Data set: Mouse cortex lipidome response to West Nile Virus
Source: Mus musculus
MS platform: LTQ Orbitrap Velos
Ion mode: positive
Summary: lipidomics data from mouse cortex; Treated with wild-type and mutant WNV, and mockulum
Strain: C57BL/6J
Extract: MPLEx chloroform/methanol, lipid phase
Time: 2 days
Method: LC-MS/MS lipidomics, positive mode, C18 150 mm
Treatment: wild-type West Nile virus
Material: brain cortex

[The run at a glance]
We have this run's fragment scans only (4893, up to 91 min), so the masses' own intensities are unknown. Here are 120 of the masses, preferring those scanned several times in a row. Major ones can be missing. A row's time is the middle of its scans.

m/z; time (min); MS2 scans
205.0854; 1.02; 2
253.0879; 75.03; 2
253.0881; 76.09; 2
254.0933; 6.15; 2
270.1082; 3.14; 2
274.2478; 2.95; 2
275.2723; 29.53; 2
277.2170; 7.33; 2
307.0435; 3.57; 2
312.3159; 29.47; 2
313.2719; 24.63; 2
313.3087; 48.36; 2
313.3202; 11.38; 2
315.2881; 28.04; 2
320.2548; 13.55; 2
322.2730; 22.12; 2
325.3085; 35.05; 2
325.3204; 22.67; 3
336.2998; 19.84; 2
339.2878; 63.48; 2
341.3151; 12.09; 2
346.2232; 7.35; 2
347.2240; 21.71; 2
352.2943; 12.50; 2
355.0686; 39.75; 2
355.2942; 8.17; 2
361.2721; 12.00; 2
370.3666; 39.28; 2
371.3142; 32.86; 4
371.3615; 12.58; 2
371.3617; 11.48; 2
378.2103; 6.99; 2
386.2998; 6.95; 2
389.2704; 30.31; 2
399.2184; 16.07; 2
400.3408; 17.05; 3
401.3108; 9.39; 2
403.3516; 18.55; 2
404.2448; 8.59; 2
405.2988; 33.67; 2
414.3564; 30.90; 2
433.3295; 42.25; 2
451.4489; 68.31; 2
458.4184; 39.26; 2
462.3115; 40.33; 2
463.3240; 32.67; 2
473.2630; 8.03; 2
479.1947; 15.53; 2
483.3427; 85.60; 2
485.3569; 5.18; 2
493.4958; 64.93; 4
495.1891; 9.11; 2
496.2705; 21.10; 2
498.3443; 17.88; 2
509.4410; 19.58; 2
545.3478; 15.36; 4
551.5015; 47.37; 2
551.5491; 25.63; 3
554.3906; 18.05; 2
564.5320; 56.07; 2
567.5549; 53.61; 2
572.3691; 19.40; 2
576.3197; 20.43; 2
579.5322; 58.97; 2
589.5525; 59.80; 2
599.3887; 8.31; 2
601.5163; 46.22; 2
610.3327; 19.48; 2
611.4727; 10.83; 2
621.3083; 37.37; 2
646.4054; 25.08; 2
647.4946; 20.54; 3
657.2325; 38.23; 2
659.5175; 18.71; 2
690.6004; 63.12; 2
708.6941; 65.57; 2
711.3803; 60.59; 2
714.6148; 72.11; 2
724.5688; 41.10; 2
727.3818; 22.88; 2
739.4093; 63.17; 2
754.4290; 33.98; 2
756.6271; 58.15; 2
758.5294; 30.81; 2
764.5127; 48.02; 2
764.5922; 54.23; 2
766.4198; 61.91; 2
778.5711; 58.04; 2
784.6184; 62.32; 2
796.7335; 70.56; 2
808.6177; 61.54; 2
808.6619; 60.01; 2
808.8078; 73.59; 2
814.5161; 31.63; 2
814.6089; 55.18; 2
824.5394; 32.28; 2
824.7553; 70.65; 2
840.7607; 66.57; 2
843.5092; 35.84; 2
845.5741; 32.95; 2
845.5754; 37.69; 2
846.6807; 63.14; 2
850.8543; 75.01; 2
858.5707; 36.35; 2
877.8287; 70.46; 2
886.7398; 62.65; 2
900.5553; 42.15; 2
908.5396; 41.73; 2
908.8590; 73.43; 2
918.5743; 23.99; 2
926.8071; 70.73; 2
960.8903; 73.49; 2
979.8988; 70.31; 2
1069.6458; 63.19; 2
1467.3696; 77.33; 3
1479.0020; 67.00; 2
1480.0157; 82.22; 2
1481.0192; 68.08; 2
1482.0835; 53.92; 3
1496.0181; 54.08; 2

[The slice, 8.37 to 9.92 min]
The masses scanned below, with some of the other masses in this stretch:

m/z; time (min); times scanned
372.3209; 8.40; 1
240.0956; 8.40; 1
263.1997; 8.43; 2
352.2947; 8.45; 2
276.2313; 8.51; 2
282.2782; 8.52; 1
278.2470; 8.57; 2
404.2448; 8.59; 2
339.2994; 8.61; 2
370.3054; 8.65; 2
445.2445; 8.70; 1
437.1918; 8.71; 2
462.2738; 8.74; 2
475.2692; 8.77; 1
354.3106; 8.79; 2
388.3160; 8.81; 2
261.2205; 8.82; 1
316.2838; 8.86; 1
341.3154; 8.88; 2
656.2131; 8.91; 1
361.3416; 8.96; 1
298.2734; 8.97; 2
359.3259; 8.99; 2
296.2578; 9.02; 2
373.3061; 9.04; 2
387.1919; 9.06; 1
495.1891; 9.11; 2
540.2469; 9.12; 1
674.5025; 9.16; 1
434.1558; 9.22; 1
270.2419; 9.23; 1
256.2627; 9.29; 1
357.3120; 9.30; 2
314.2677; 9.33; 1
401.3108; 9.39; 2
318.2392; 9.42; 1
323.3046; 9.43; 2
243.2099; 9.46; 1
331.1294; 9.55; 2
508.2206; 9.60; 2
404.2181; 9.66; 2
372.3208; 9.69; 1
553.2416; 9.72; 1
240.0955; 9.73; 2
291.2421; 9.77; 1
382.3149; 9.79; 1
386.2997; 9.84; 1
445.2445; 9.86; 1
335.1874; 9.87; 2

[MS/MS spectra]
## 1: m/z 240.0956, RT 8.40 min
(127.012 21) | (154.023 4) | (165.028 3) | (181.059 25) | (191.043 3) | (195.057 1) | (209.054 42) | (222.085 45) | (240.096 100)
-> Losses from the precursor: H2O to 222.085, CH5N to 209.054.

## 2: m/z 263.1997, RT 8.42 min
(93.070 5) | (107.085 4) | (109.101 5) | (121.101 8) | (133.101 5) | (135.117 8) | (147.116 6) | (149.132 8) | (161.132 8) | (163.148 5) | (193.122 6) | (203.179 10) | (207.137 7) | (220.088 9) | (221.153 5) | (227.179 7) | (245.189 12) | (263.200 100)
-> Ion formula C17H27O2+; adduct and structure open. Confidence 1.00.
Peak assignments:
  263.200 C17H27O2+ precursor
  245.189 C17H25O+ (H2O lost)
  227.179 C17H23+ (2 H2O lost)
  221.153 C14H21O2+ (C3H6 lost)
  207.137 C13H19O2+ (C4H8 lost)
  203.179 C15H23+ (C2H4O2 lost)
  193.122 C12H17O2+ (C5H10 lost)
  163.148 C12H19+
  161.132 C12H17+
  149.132 C11H17+
  147.116 C11H15+
  135.117 C10H15+
  133.101 C10H13+
  121.101 C9H13+
  109.101 C8H13+
  107.085 C8H11+
  93.070 C7H9+

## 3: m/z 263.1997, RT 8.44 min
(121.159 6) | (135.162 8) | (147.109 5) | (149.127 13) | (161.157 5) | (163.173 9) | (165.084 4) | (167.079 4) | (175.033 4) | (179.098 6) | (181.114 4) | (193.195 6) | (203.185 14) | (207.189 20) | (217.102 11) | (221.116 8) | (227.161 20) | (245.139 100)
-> Ion formula C17H27O2+; adduct and structure open. A better scan would help confirm this. Some main peaks are unassigned, so the spectrum may be mixed.

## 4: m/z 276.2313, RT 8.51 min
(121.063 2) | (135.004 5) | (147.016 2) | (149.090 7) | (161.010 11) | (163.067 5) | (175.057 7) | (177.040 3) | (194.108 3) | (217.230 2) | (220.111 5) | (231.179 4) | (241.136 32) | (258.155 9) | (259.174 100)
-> Ion formula C18H30NO+; adduct and structure open. A better scan would help confirm this. Some main peaks are unassigned, so the spectrum may be mixed.

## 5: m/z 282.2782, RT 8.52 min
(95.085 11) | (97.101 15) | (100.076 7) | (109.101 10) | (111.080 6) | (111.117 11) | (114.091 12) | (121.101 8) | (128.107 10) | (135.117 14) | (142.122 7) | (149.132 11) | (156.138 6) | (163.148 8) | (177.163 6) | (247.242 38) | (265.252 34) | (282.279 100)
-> A weak lead: FA 18:1 amide, C18H35NO, [M+H]+. Confidence 0.53.
Peak assignments:
  282.279 C18H36NO+ precursor
  265.252 C18H33O+ (NH3 lost)
  247.242 C18H31+ (H2O + NH3 lost)
  156.138 C9H18NO+
  149.132 C11H17+
  142.122 C8H16NO+
  135.117 C10H15+
  128.107 C7H14NO+
  121.101 C9H13+
  114.091 C6H12NO+
  111.117 C8H15+
  111.080 C7H11O+
  109.101 C8H13+
  100.076 C5H10NO+
  97.101 C7H13+
  95.085 C7H11+

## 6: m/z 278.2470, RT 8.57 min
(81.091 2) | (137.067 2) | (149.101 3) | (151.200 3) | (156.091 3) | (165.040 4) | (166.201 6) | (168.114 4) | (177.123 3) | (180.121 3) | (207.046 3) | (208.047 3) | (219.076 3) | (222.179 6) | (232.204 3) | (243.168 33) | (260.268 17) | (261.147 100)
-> Ion formula C18H32NO+; adduct and structure open. A better scan would help confirm this. Some main peaks are unassigned, so the spectrum may be mixed.

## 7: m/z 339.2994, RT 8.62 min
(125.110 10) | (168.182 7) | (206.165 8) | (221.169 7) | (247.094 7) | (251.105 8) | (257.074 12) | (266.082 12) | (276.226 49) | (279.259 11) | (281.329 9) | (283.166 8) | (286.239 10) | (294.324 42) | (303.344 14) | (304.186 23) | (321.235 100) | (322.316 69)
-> Tentative composition C20H39N2O2+. A better scan would help confirm this. Some main peaks are unassigned, so the spectrum may be mixed.

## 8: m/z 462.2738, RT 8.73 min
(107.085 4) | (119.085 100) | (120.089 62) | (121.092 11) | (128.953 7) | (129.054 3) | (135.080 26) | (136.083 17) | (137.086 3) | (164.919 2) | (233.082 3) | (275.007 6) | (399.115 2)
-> Small ions: 119.085 C9H11+. Candidate ion formulas, none certain: C28H36N3O3+ 0.37.

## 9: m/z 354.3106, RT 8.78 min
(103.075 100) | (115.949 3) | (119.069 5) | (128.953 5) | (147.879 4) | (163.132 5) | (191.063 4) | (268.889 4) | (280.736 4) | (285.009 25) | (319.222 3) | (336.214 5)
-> Likely siloxane background ion. A better scan would help confirm this. Confidence 0.93.

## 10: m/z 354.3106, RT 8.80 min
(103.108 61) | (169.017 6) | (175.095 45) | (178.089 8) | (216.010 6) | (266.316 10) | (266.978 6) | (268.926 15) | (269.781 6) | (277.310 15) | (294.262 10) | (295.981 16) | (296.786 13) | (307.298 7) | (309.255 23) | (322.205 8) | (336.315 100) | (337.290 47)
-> Likely siloxane background ion. A better scan would help confirm this. Confidence 0.93.

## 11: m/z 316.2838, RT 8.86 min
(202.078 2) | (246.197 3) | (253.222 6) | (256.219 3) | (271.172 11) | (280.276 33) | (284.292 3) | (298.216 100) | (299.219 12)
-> Ion formula C18H38NO3+; adduct and structure open. A better scan would help confirm this. Some main peaks are unassigned, so the spectrum may be mixed.

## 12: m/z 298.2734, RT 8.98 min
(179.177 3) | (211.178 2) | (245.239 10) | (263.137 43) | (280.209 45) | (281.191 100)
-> Tentative composition C18H36NO2+. Some main peaks are unassigned, so the spectrum may be mixed.

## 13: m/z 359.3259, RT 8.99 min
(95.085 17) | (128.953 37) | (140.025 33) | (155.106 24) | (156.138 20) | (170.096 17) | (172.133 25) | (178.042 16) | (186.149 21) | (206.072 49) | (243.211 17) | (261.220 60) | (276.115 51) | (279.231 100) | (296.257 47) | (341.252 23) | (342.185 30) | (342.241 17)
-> Small ions: 172.133 C9H18NO2+, 155.106 C9H15O2+, 95.085 C7H11+.

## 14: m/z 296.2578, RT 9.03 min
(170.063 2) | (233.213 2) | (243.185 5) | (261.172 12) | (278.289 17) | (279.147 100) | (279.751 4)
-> Tentative composition C18H34NO2+. Some main peaks are unassigned, so the spectrum may be mixed.

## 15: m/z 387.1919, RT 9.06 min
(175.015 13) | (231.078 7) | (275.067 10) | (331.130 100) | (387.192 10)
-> Losses from the precursor: C4H8 to 331.130. Candidate ion formulas, none certain: C19H32O6P+ 0.43. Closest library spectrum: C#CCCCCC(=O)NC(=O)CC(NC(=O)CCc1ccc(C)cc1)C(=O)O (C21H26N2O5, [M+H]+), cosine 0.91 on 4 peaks; too weak to name it.

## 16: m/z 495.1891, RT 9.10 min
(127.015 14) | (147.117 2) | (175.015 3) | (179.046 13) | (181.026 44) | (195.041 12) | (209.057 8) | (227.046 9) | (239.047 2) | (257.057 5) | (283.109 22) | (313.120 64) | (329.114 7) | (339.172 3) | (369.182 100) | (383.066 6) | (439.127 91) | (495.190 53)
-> Losses from the precursor: C4H8 to 439.127. Candidate ion formulas, none certain: C21H37O9P2+ 0.78. Top candidate: [M+H]+ of C21H36O9P2. If C21H37O9P2+: peaks explained: 439.127 C17H29O9P2+, 383.066 C13H21O9P2+, 369.182 C19H30O5P+, 329.114 C15H22O6P+, 313.120 C15H22O5P+, 283.109 C14H20O4P+, 257.057 C11H14O5P+, 227.046 C10H12O4P+, 209.057 C7H14O5P+, 195.041 C6H12O5P+, 181.026 C5H10O5P+, 179.046 C6H12O4P+, 127.015 C2H8O4P+.

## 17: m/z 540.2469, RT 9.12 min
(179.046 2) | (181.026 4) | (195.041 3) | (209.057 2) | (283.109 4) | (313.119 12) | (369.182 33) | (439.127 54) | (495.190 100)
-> Losses from the precursor: C2H7N to 495.190. Candidate ion formulas, none certain: C23H44NO9P2+ 0.33.

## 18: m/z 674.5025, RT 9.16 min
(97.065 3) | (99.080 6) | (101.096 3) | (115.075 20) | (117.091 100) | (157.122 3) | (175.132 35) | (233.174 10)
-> [M+NH4]+ of C33H68O12, probably PPG (11), CC(O)COC(C)COC(C)COC(C)COC(C)COC(C)COC(C)COC(C)COC(C)COC(C)COC(C)CO. Confidence 0.71. Likely class: Organooxygen compounds.
Possible structures for C33H68O12 [M+NH4]+ (probability):
  PPG (11), CC(O)COC(C)COC(C)COC(C)COC(C)COC(C)COC(C)COC(C)COC(C)COC(C)COC(C)CO (71%)
  none of these (29%)
Peak assignments:
  233.174 C12H25O4+
  175.132 C9H19O3+
  117.091 C6H13O2+
  115.075 C6H11O2+
  99.080 C6H11O+

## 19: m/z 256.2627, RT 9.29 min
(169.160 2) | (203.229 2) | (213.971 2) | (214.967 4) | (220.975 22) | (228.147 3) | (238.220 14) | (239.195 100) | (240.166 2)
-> Tentative composition C16H34NO+. Some main peaks are unassigned, so the spectrum may be mixed.

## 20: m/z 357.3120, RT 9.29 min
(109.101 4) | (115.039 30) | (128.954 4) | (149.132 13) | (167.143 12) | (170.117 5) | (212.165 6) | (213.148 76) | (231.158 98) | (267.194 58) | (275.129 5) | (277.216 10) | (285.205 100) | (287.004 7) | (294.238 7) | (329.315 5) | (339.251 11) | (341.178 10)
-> Small ions: 167.143 C11H19O+, 149.132 C11H17+, 115.039 C5H7O3+.

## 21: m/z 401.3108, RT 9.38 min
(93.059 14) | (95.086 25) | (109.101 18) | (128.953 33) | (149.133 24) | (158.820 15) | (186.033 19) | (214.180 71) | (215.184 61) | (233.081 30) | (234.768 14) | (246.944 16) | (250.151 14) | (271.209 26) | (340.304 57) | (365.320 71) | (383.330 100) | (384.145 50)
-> Small ions: 109.101 C8H13+, 95.086 C7H11+.

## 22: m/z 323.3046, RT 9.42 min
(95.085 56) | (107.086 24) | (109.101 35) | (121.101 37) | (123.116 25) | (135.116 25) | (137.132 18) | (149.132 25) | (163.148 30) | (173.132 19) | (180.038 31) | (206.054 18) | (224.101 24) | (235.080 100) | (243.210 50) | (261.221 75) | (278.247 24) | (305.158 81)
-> Losses from the precursor: C2H7N to 278.247. Small ions: 163.148 C12H19+, 149.132 C11H17+, 137.132 C10H17+, 135.116 C10H15+, 123.116 C9H15+, 121.101 C9H13+, 109.101 C8H13+, 107.086 C8H11+, 95.085 C7H11+.

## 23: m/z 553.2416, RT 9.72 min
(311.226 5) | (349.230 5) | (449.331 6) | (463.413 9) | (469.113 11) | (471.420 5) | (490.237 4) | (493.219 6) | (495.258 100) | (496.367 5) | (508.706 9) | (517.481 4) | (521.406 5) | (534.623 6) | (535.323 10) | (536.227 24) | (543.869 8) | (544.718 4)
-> No annotation.

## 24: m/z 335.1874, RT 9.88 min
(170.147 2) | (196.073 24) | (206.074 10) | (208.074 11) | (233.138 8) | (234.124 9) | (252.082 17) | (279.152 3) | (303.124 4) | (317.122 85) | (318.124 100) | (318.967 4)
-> Ion formula C19H28ClN2O+; adduct and structure open. A better scan would help confirm this. Some main peaks are unassigned, so the spectrum may be mixed.

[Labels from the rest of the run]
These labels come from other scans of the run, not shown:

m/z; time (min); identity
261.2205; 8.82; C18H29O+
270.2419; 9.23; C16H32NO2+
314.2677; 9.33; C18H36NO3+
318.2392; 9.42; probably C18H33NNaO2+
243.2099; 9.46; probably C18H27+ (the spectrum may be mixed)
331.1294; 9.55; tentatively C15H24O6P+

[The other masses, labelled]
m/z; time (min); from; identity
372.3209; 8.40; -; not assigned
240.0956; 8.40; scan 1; not assigned
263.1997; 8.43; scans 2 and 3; C17H27O2+
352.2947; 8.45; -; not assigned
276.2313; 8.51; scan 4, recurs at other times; probably C18H30NO+ (the spectrum may be mixed) (perhaps background, or a peak's tail)
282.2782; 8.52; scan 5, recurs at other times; tentatively FA 18:1 amide, C18H35NO [M+H]+, usually a lab contaminant (perhaps background, or a peak's tail)
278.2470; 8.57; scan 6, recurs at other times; probably C18H32NO+ (the spectrum may be mixed) (perhaps background, or a peak's tail)
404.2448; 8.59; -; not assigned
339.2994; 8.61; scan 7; tentatively C20H39N2O2+ (the spectrum may be mixed)
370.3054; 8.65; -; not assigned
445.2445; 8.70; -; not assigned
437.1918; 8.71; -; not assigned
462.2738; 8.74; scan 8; not assigned
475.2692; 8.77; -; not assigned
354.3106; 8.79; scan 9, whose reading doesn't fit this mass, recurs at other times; not assigned (perhaps background, or a peak's tail)
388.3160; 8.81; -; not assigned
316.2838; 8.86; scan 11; probably C18H38NO3+ (the spectrum may be mixed)
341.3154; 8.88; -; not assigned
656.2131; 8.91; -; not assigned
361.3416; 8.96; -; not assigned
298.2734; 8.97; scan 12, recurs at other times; tentatively C18H36NO2+ (the spectrum may be mixed) (perhaps background, or a peak's tail)
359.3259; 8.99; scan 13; not assigned
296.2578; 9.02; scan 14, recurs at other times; tentatively C18H34NO2+ (the spectrum may be mixed) (perhaps background, or a peak's tail)
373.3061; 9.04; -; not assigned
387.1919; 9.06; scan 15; not assigned
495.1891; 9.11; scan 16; not assigned
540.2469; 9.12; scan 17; not assigned
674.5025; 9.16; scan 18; likely PPG (11), C33H68O12 [M+NH4]+, usually a lab contaminant
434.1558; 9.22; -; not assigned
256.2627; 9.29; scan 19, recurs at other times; tentatively C16H34NO+ (the spectrum may be mixed) (perhaps background, or a peak's tail)
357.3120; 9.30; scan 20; not assigned
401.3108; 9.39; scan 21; not assigned
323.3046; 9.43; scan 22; not assigned
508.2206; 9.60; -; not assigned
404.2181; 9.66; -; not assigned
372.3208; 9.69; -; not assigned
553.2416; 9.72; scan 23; not assigned
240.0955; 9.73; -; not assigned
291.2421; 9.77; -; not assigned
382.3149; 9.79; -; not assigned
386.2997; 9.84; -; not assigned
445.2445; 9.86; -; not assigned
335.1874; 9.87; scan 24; probably C19H28ClN2O+ (the spectrum may be mixed)